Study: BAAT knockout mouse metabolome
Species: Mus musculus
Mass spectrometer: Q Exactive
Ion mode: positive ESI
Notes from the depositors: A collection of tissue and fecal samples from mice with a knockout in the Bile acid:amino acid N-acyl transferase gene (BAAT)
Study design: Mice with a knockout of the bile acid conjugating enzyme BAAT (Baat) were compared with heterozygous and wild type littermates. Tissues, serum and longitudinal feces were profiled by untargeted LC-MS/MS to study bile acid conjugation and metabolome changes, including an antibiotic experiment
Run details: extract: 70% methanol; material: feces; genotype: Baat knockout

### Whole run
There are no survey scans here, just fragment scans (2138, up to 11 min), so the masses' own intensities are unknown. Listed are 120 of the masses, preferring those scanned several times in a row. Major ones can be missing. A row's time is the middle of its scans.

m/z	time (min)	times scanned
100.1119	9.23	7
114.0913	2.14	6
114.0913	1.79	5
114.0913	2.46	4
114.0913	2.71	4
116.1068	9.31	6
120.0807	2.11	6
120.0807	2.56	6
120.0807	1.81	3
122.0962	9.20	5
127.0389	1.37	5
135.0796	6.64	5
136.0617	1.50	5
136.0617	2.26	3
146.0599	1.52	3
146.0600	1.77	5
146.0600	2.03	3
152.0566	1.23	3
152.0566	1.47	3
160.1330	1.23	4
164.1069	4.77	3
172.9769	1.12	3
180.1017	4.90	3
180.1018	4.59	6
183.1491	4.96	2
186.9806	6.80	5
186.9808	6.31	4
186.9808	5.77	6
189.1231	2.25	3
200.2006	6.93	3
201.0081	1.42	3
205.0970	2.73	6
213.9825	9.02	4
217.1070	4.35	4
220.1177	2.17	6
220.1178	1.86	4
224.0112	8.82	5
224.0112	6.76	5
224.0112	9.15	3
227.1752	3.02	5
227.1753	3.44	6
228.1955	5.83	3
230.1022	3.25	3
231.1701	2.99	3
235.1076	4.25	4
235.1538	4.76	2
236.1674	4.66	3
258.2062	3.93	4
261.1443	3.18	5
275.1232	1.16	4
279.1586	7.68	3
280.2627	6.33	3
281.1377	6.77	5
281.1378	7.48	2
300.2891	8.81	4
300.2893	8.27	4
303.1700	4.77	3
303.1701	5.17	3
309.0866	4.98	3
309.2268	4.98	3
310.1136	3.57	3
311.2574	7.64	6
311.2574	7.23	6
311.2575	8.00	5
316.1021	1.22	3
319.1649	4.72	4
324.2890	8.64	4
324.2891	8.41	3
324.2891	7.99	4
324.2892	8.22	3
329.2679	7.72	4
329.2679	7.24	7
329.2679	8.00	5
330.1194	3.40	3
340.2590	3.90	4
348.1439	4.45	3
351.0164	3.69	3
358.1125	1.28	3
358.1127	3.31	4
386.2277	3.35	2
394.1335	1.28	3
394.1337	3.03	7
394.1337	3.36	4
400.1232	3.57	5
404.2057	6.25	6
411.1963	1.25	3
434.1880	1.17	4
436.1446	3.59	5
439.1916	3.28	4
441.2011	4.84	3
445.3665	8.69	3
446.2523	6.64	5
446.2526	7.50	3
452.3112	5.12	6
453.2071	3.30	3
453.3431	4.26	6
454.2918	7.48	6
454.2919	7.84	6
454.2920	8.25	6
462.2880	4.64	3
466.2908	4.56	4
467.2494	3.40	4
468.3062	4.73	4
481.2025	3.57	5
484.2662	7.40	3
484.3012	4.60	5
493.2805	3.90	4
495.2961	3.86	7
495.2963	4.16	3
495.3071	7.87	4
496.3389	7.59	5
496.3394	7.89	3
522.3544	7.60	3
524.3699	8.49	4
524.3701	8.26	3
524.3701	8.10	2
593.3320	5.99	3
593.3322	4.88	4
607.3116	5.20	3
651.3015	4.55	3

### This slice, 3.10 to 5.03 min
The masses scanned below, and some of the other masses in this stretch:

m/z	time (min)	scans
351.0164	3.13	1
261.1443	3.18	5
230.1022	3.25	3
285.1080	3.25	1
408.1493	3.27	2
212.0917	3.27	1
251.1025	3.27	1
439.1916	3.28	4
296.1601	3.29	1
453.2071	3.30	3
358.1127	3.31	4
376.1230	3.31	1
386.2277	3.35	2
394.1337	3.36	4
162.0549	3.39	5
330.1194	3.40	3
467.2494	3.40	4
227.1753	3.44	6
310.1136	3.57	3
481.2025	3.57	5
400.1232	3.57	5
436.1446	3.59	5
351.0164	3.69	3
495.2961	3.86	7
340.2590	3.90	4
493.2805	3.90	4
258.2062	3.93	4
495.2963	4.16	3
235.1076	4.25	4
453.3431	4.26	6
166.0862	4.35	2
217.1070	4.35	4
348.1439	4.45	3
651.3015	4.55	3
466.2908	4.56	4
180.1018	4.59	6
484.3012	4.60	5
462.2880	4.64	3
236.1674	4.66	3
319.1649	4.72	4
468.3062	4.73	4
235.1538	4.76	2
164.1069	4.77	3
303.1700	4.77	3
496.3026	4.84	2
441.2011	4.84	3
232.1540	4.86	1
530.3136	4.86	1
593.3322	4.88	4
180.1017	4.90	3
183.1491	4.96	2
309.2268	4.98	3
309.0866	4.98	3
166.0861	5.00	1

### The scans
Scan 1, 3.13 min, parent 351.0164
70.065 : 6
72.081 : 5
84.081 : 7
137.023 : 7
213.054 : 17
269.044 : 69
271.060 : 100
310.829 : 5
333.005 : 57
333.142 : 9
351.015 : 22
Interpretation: C15H11O8S+; most likely C15H10O8S as [M+H]+. No structure assigned. Confidence 0.91.
Chance of each structure for C15H10O8S [M+H]+: 11% O=c1c(-c2ccc(O)c(S(=O)(=O)O)c2)coc2cc(O)cc(O)c12; 5% O=c1c(-c2ccc(O)c(S(=O)(=O)O)c2O)coc2cc(O)ccc12 (in silico); 84% other
Annotated peaks: 351.015: C15H11O8S+ precursor; 333.005: C15H9O7S+ (loss of H2O); 271.060: C15H11O5+ (loss of SO3); 269.044: C15H9O5+ (loss of H2O3S); 213.054: C13H9O3+; 137.023: C7H5O3+

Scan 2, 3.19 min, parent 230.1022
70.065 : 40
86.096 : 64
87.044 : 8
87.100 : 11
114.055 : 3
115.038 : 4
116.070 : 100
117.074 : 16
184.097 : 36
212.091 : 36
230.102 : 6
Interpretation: C10H16NO5+; most likely C10H15NO5 as [M+H]+. No structure assigned. Confidence 0.99. Class: Carboxylic acids and derivatives.
Chance of each structure for C10H15NO5 [M+H]+: 16% 1-(4-carboxybutanoyl)pyrrolidine-2-carboxylic acid, O=C(O)CCCC(=O)N1CCCC1C(=O)O; 16% CC(CC(=O)O)C(=O)N1CCCC1C(=O)O; 16% 1-[(3R)-3-carboxybutanoyl]pyrrolidine-2-carboxylic acid, CC(CC(=O)N1CCCC1C(=O)O)C(=O)O; 52% other
Annotated peaks: 230.102: C10H16NO5+ precursor; 212.091: C10H14NO4+ (loss of H2O); 184.097: C9H14NO3+ (loss of CH2O2); 116.070: C5H10NO2+; 87.044: C4H7O2+; 86.096: C5H12N+; 70.065: C4H8N+

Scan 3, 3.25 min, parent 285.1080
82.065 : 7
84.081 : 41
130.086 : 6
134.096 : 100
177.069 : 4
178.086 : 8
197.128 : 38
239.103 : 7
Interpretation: Formula C12H16N2O6 ([M+H]+), rings plus double bonds: 6. No structure assigned.
Annotated peaks: 239.103: C11H15N2O4+ (loss of CH2O2); 197.128: C10H17N2O2+ (loss of C2O4); 178.086: C10H12NO2+; 134.096: C9H12N+; 130.086: C6H12NO2+; 84.081: C5H10N+; 82.065: C5H8N+

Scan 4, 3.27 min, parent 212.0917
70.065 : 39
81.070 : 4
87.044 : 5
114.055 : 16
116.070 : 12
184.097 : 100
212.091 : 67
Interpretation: Comes out with scan 2, and together they fit one molecule, C10H15NO5, as [M+H]+ there and [M+H-H2O]+ here. The ion is then C10H14NO4+.
Annotated peaks: 212.091: C10H14NO4+ precursor; 184.097: C9H14NO3+ (loss of CO); 116.070: C5H10NO2+ (loss of C5H4O2); 114.055: C5H8NO2+ (loss of C5H6O2); 87.044: C4H7O2+; 70.065: C4H8N+

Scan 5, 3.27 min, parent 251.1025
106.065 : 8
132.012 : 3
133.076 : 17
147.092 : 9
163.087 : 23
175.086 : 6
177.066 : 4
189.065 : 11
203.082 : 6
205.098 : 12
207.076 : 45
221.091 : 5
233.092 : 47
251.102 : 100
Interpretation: Ion formula C12H15N2O4+; adduct and structure open. Confidence 1.00.
Annotated peaks: 251.102: C12H15N2O4+ precursor; 233.092: C12H13N2O3+ (loss of H2O); 221.091: C11H13N2O3+ (loss of CH2O); 207.076: C10H11N2O3+ (loss of C2H4O); 205.098: C11H13N2O2+ (loss of CH2O2); 203.082: C11H11N2O2+ (loss of CH4O2); 189.065: C10H9N2O2+ (loss of C2H6O2); 177.066: C9H9N2O2+ (loss of C3H6O2); 175.086: C10H11N2O+ (loss of C2H4O3); 163.087: C9H11N2O+ (loss of C3H4O3); 147.092: C9H11N2+; 133.076: C8H9N2+; 106.065: C7H8N+

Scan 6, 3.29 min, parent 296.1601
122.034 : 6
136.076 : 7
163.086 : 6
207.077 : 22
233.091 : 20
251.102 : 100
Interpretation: Ion formula C14H22N3O4+; adduct and structure open. Confidence 0.96.
Annotated peaks: 251.102: C12H15N2O4+ (loss of C2H7N); 233.091: C12H13N2O3+; 207.077: C10H11N2O3+ (loss of C4H11NO); 163.086: C9H11N2O+; 136.076: C8H10NO+

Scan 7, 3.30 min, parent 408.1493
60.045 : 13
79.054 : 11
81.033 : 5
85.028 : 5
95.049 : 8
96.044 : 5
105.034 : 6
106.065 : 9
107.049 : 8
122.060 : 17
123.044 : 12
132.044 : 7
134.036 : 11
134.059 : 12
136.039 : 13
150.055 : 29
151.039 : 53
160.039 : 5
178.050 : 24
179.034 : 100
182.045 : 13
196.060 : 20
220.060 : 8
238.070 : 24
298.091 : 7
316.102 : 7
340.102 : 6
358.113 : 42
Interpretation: Ion formula C16H26NO11+; adduct and structure open. Confidence 0.99. Class: Organooxygen compounds.
Annotated peaks: 358.113: C15H20NO9+; 340.102: C15H18NO8+; 316.102: C13H18NO8+ (loss of C3H8O3); 298.091: C13H16NO7+; 220.060: C11H10NO4+; 196.060: C9H10NO4+; 182.045: C8H8NO4+; 179.034: C9H7O4+; 178.050: C9H8NO3+; 160.039: C9H6NO2+; 151.039: C8H7O3+; 150.055: C8H8NO2+; 136.039: C7H6NO2+; 134.059: C8H8NO+; 134.036: C8H6O2+•; 132.044: C8H6NO+; 123.044: C7H7O2+; 122.060: C7H8NO+; 107.049: C7H7O+; 106.065: C7H8N+; 105.034: C7H5O+; 96.044: C5H6NO+; 95.049: C6H7O+; 85.028: C4H5O2+; 81.033: C5H5O+; 79.054: C6H7+; 60.045: C2H6NO+

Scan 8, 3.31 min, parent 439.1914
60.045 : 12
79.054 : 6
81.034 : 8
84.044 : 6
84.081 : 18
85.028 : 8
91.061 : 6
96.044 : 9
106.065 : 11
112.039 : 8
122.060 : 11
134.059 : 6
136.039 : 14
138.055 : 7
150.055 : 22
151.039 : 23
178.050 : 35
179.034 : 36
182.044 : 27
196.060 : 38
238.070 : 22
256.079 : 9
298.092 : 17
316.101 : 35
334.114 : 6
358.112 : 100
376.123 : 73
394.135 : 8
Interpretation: C17H31N2O11+; most likely C17H27NO11 as [M+NH4]+. No structure assigned. Confidence 0.90.
Annotated peaks: 394.135: C15H24NO11+ (loss of C2H7N); 376.123: C15H22NO10+; 358.112: C15H20NO9+; 334.114: C13H20NO9+; 238.070: C11H12NO5+; 196.060: C9H10NO4+; 182.044: C8H8NO4+; 179.034: C9H7O4+; 178.050: C9H8NO3+; 151.039: C8H7O3+; 150.055: C8H8NO2+; 138.055: C7H8NO2+; 136.039: C7H6NO2+; 134.059: C8H8NO+; 122.060: C7H8NO+; 112.039: C5H6NO2+; 106.065: C7H8N+; 96.044: C5H6NO+; 85.028: C4H5O2+; 84.081: C5H10N+; 84.044: C4H6NO+; 81.034: C5H5O+; 79.054: C6H7+; 60.045: C2H6NO+

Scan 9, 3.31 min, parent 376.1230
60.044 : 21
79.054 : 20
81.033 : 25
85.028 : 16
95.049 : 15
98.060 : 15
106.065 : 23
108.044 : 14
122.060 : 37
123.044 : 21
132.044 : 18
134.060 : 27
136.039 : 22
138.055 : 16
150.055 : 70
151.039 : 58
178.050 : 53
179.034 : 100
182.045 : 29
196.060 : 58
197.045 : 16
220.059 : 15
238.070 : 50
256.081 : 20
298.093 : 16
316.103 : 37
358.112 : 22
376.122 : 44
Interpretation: Ion formula C15H22NO10+; adduct and structure open. Confidence 1.00.
Annotated peaks: 376.122: C15H22NO10+ precursor; 358.112: C15H20NO9+ (loss of H2O); 316.103: C13H18NO8+ (loss of C2H4O2); 256.081: C11H14NO6+; 238.070: C11H12NO5+; 197.045: C9H9O5+; 196.060: C9H10NO4+; 182.045: C8H8NO4+; 179.034: C9H7O4+; 178.050: C9H8NO3+; 151.039: C8H7O3+; 150.055: C8H8NO2+; 138.055: C7H8NO2+; 136.039: C7H6NO2+; 134.060: C8H8NO+; 132.044: C8H6NO+; 123.044: C7H7O2+; 122.060: C7H8NO+; 108.044: C6H6NO+; 106.065: C7H8N+; 98.060: C5H8NO+; 95.049: C6H7O+; 85.028: C4H5O2+; 81.033: C5H5O+; 79.054: C6H7+; 60.044: C2H6NO+

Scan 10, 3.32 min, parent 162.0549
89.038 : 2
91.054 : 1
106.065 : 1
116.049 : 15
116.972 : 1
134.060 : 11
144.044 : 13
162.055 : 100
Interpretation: C9H8NO2+; most likely C9H7NO2 as [M+H]+. No structure assigned. Confidence 0.96. Class: Quinolines and derivatives.
Chance of each structure for C9H7NO2 [M+H]+: 6% Quinoline-4,8-diol, Oc1ccnc2c(O)cccc12; 5% quinoline-2,6-diol, Oc1ccc2nc(O)ccc2c1; 4% 1,5-isoquinolinediol, O=c1[nH]ccc2c(O)cccc12; 4% 4,6-Dihydroxyquinoline, O=c1cc[nH]c2ccc(O)cc12; 81% other
Annotated peaks: 162.055: C9H8NO2+ precursor; 144.044: C9H6NO+ (loss of H2O); 134.060: C8H8NO+ (loss of CO); 116.049: C8H6N+ (loss of CH2O2); 106.065: C7H8N+ (loss of C2O2); 91.054: C7H7+ (loss of C2HNO2); 89.038: C7H5+ (loss of C2H3NO2)

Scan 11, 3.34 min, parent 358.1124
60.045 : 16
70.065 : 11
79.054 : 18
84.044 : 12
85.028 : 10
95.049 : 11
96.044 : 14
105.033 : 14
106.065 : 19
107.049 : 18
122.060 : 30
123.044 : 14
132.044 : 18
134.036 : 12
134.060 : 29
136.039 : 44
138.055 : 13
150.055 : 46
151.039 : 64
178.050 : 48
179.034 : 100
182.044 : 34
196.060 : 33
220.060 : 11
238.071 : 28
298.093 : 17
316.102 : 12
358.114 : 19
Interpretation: Ion formula C15H20NO9+; adduct and structure open. Confidence 1.00. Class: Carboxylic acids and derivatives.
Annotated peaks: 358.114: C15H20NO9+ precursor; 316.102: C13H18NO8+ (loss of C2H2O); 298.093: C13H16NO7+ (loss of C2H4O2); 238.071: C11H12NO5+; 220.060: C11H10NO4+; 196.060: C9H10NO4+; 182.044: C8H8NO4+; 179.034: C9H7O4+; 178.050: C9H8NO3+; 151.039: C8H7O3+; 150.055: C8H8NO2+; 138.055: C7H8NO2+; 136.039: C7H6NO2+; 134.060: C8H8NO+; 134.036: C8H6O2+•; 132.044: C8H6NO+; 123.044: C7H7O2+; 122.060: C7H8NO+; 107.049: C7H7O+; 106.065: C7H8N+; 105.033: C7H5O+; 96.044: C5H6NO+; 95.049: C6H7O+; 85.028: C4H5O2+; 84.044: C4H6NO+; 79.054: C6H7+; 70.065: C4H8N+; 60.045: C2H6NO+

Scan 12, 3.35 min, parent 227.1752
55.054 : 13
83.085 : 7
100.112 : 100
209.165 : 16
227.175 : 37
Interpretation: Ion formula C12H23N2O2+; adduct and structure open. Confidence 1.00.
Annotated peaks: 227.175: C12H23N2O2+ precursor; 209.165: C12H21N2O+ (loss of H2O); 100.112: C6H14N+; 83.085: C6H11+; 55.054: C4H7+

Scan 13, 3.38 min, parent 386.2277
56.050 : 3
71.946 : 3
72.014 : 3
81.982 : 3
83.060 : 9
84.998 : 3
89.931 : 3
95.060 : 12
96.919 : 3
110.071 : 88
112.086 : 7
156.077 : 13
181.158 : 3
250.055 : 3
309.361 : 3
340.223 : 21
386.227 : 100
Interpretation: Tentative composition C18H32N3O6+. Confidence 0.89. Class: Carboxylic acids and derivatives.
Annotated peaks: 386.227: C18H32N3O6+ precursor; 340.223: C17H30N3O4+ (loss of CH2O2); 156.077: C6H10N3O2+; 112.086: C5H10N3+; 110.071: C5H8N3+; 95.060: C5H7N2+; 83.060: C4H7N2+

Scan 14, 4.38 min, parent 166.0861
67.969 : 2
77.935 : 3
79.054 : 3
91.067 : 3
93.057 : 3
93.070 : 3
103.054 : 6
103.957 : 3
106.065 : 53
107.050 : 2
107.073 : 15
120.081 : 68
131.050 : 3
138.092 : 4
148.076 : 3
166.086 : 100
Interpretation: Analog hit: 3-phenyllactic acid | O=C(O)C(O)Cc1ccccc1 | [M+H]+ | delta -0.9840 | +HN -O. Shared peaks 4, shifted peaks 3. Formula C9H11NO2, [M+H]+. The scaffold is a hypothesis.
Annotated peaks: 166.086: C9H12NO2+ precursor; 148.076: C9H10NO+ (loss of H2O); 131.050: C9H7O+ (loss of H2O + NH3); 120.081: C8H10N+ (loss of CH2O2); 107.050: C7H7O+ (loss of C2H5NO); 106.065: C7H8N+ (loss of C2H4O2); 103.054: C8H7+ (loss of CH5NO2); 93.070: C7H9+ (loss of C2H3NO2); 79.054: C6H7+ (loss of C3H5NO2)

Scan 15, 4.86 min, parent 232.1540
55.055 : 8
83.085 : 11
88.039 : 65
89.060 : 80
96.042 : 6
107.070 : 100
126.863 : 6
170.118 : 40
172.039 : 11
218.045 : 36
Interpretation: Ion formula C11H22NO4+; adduct and structure open. Confidence 1.00.
Annotated peaks: 170.118: C9H16NO2+ (loss of C2H6O2); 107.070: C4H11O3+; 89.060: C4H9O2+; 88.039: C3H6NO2+; 83.085: C6H11+; 55.055: C4H7+

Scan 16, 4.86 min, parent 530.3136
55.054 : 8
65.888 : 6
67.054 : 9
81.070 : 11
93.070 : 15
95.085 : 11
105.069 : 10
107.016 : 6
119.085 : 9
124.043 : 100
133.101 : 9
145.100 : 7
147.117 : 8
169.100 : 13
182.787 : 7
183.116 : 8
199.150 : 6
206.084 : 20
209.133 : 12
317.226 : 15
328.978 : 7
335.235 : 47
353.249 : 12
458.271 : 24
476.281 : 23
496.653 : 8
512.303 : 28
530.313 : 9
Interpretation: C27H48NO7S+; most likely C27H47NO7S as [M+H]+. No structure assigned. Confidence 0.91. Class: Steroids and steroid derivatives.
Annotated peaks: 530.313: C27H48NO7S+ precursor; 512.303: C27H46NO6S+ (loss of H2O); 476.281: C27H42NO4S+ (loss of 3 H2O); 458.271: C27H40NO3S+; 317.226: C24H29+; 209.133: C16H17+; 206.084: C8H16NO3S+; 183.116: C14H15+; 169.100: C13H13+; 147.117: C11H15+; 145.100: C11H13+; 133.101: C10H13+; 124.043: C3H10NO2S+; 119.085: C9H11+; 107.016: C3H7O2S+; 105.069: C8H9+; 95.085: C7H11+; 93.070: C7H9+; 81.070: C6H9+; 67.054: C5H7+; 55.054: C4H7+

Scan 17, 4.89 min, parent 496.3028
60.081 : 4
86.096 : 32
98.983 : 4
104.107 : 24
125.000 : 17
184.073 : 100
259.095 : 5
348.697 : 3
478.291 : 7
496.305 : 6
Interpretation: Lipid PC 15:0 (C23H46NO8P, [M+H]+); chains and positions are not fixed. Confidence 0.95.
Annotated peaks: 496.305: C23H47NO8P+ precursor; 478.291: C23H45NO7P+ (loss of H2O); 259.095: C8H20O7P+; 184.073: C5H15NO4P+; 125.000: C2H6O4P+; 104.107: C5H14NO+; 86.096: C5H12N+; 60.081: C3H10N+

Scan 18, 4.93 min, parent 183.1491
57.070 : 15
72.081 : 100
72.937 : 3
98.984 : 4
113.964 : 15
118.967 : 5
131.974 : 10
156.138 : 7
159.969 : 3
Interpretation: C10H19N2O+; most likely C10H18N2O as [M+H]+. No structure assigned. Confidence 0.97.
Annotated peaks: 156.138: C9H18NO+ (loss of HCN); 72.081: C4H10N+; 57.070: C4H9+

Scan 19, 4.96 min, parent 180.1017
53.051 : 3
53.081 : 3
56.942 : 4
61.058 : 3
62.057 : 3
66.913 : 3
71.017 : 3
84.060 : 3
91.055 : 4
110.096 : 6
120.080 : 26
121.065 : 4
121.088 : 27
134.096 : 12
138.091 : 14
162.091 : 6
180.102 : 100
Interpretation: Ion formula C10H14NO2+; adduct and structure open. Confidence 1.00. Class: Pyridines and derivatives. Possibly formed in the source.
Annotated peaks: 180.102: C10H14NO2+ precursor; 162.091: C10H12NO+ (loss of H2O); 138.091: C8H12NO+ (loss of C2H2O); 134.096: C9H12N+ (loss of CH2O2); 121.088: C8H11N+•; 121.065: C8H9O+ (loss of C2H5NO); 120.080: C8H10N+ (loss of C2H4O2); 110.096: C7H12N+ (loss of C3H2O2); 91.055: C7H7+ (loss of C3H7NO2)

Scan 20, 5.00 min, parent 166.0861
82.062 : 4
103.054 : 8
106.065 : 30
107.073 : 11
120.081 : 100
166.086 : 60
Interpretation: C9H12NO2+; most likely C9H11NO2 as [M+H]+. No structure assigned. Confidence 0.98.
Annotated peaks: 166.086: C9H12NO2+ precursor; 120.081: C8H10N+ (loss of CH2O2); 107.073: C7H9N+•; 106.065: C7H8N+ (loss of C2H4O2); 103.054: C8H7+ (loss of CH5NO2)

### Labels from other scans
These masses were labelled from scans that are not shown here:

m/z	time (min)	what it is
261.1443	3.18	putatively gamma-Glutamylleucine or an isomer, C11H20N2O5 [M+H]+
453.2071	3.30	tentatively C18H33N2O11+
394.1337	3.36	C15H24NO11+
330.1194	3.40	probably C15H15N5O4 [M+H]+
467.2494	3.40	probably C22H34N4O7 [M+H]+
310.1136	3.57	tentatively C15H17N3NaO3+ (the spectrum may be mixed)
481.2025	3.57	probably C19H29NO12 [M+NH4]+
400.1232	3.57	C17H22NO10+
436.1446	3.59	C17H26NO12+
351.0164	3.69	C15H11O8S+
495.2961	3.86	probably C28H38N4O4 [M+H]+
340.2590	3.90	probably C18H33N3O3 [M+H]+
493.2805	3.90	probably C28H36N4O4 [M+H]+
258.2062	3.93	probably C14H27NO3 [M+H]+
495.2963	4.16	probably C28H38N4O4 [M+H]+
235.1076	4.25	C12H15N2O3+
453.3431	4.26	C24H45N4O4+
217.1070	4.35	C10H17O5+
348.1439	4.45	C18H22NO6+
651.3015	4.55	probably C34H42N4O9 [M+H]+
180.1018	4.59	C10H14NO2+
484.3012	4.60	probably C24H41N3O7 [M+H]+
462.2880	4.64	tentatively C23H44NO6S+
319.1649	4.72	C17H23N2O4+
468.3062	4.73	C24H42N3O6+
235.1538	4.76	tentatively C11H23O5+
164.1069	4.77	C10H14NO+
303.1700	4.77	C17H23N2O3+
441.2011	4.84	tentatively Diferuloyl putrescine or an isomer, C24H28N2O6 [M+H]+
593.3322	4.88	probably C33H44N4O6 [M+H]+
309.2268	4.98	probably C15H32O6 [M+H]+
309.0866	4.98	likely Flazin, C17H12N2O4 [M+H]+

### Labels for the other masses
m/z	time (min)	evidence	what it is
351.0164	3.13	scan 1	probably C15H10O8S [M+H]+
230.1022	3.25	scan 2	probably C10H15NO5 [M+H]+
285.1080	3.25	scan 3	probably C12H16N2O6 [M+H]+
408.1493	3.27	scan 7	C16H26NO11+
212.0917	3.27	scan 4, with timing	probably [M+H-H2O]+ of the molecule that gives 230.1022 (C10H15NO5)
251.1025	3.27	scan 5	C12H15N2O4+
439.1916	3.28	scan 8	probably C17H27NO11 [M+NH4]+
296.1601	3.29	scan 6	C14H22N3O4+
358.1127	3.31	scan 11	C15H20NO9+
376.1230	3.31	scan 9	C15H22NO10+
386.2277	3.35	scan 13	tentatively C18H32N3O6+
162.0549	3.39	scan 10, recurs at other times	probably C9H7NO2 [M+H]+ (perhaps background, or a peak's tail)
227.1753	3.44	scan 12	C12H23N2O2+
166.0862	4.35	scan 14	probably C9H11NO2 [M+H]+
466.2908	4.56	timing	probably [M+H-H2O]+ of the molecule that gives 484.3012 (C24H41N3O7)
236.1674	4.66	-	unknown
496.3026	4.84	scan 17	PC 15:0, C23H46NO8P [M+H]+
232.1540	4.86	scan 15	C11H22NO4+
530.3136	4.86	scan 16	probably C27H47NO7S [M+H]+
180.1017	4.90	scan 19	C10H14NO2+
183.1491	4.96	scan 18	probably C10H18N2O [M+H]+
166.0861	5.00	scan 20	probably C9H11NO2 [M+H]+

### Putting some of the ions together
- At 3.25 min, 2 masses probably come from one molecule, C10H15NO5: 230.1022 [M+H]+ and 212.0917 [M+H-H2O]+.
- At 4.60 min, 2 masses probably come from one molecule, C24H41N3O7: 484.3012 [M+H]+ and 466.2908 [M+H-H2O]+.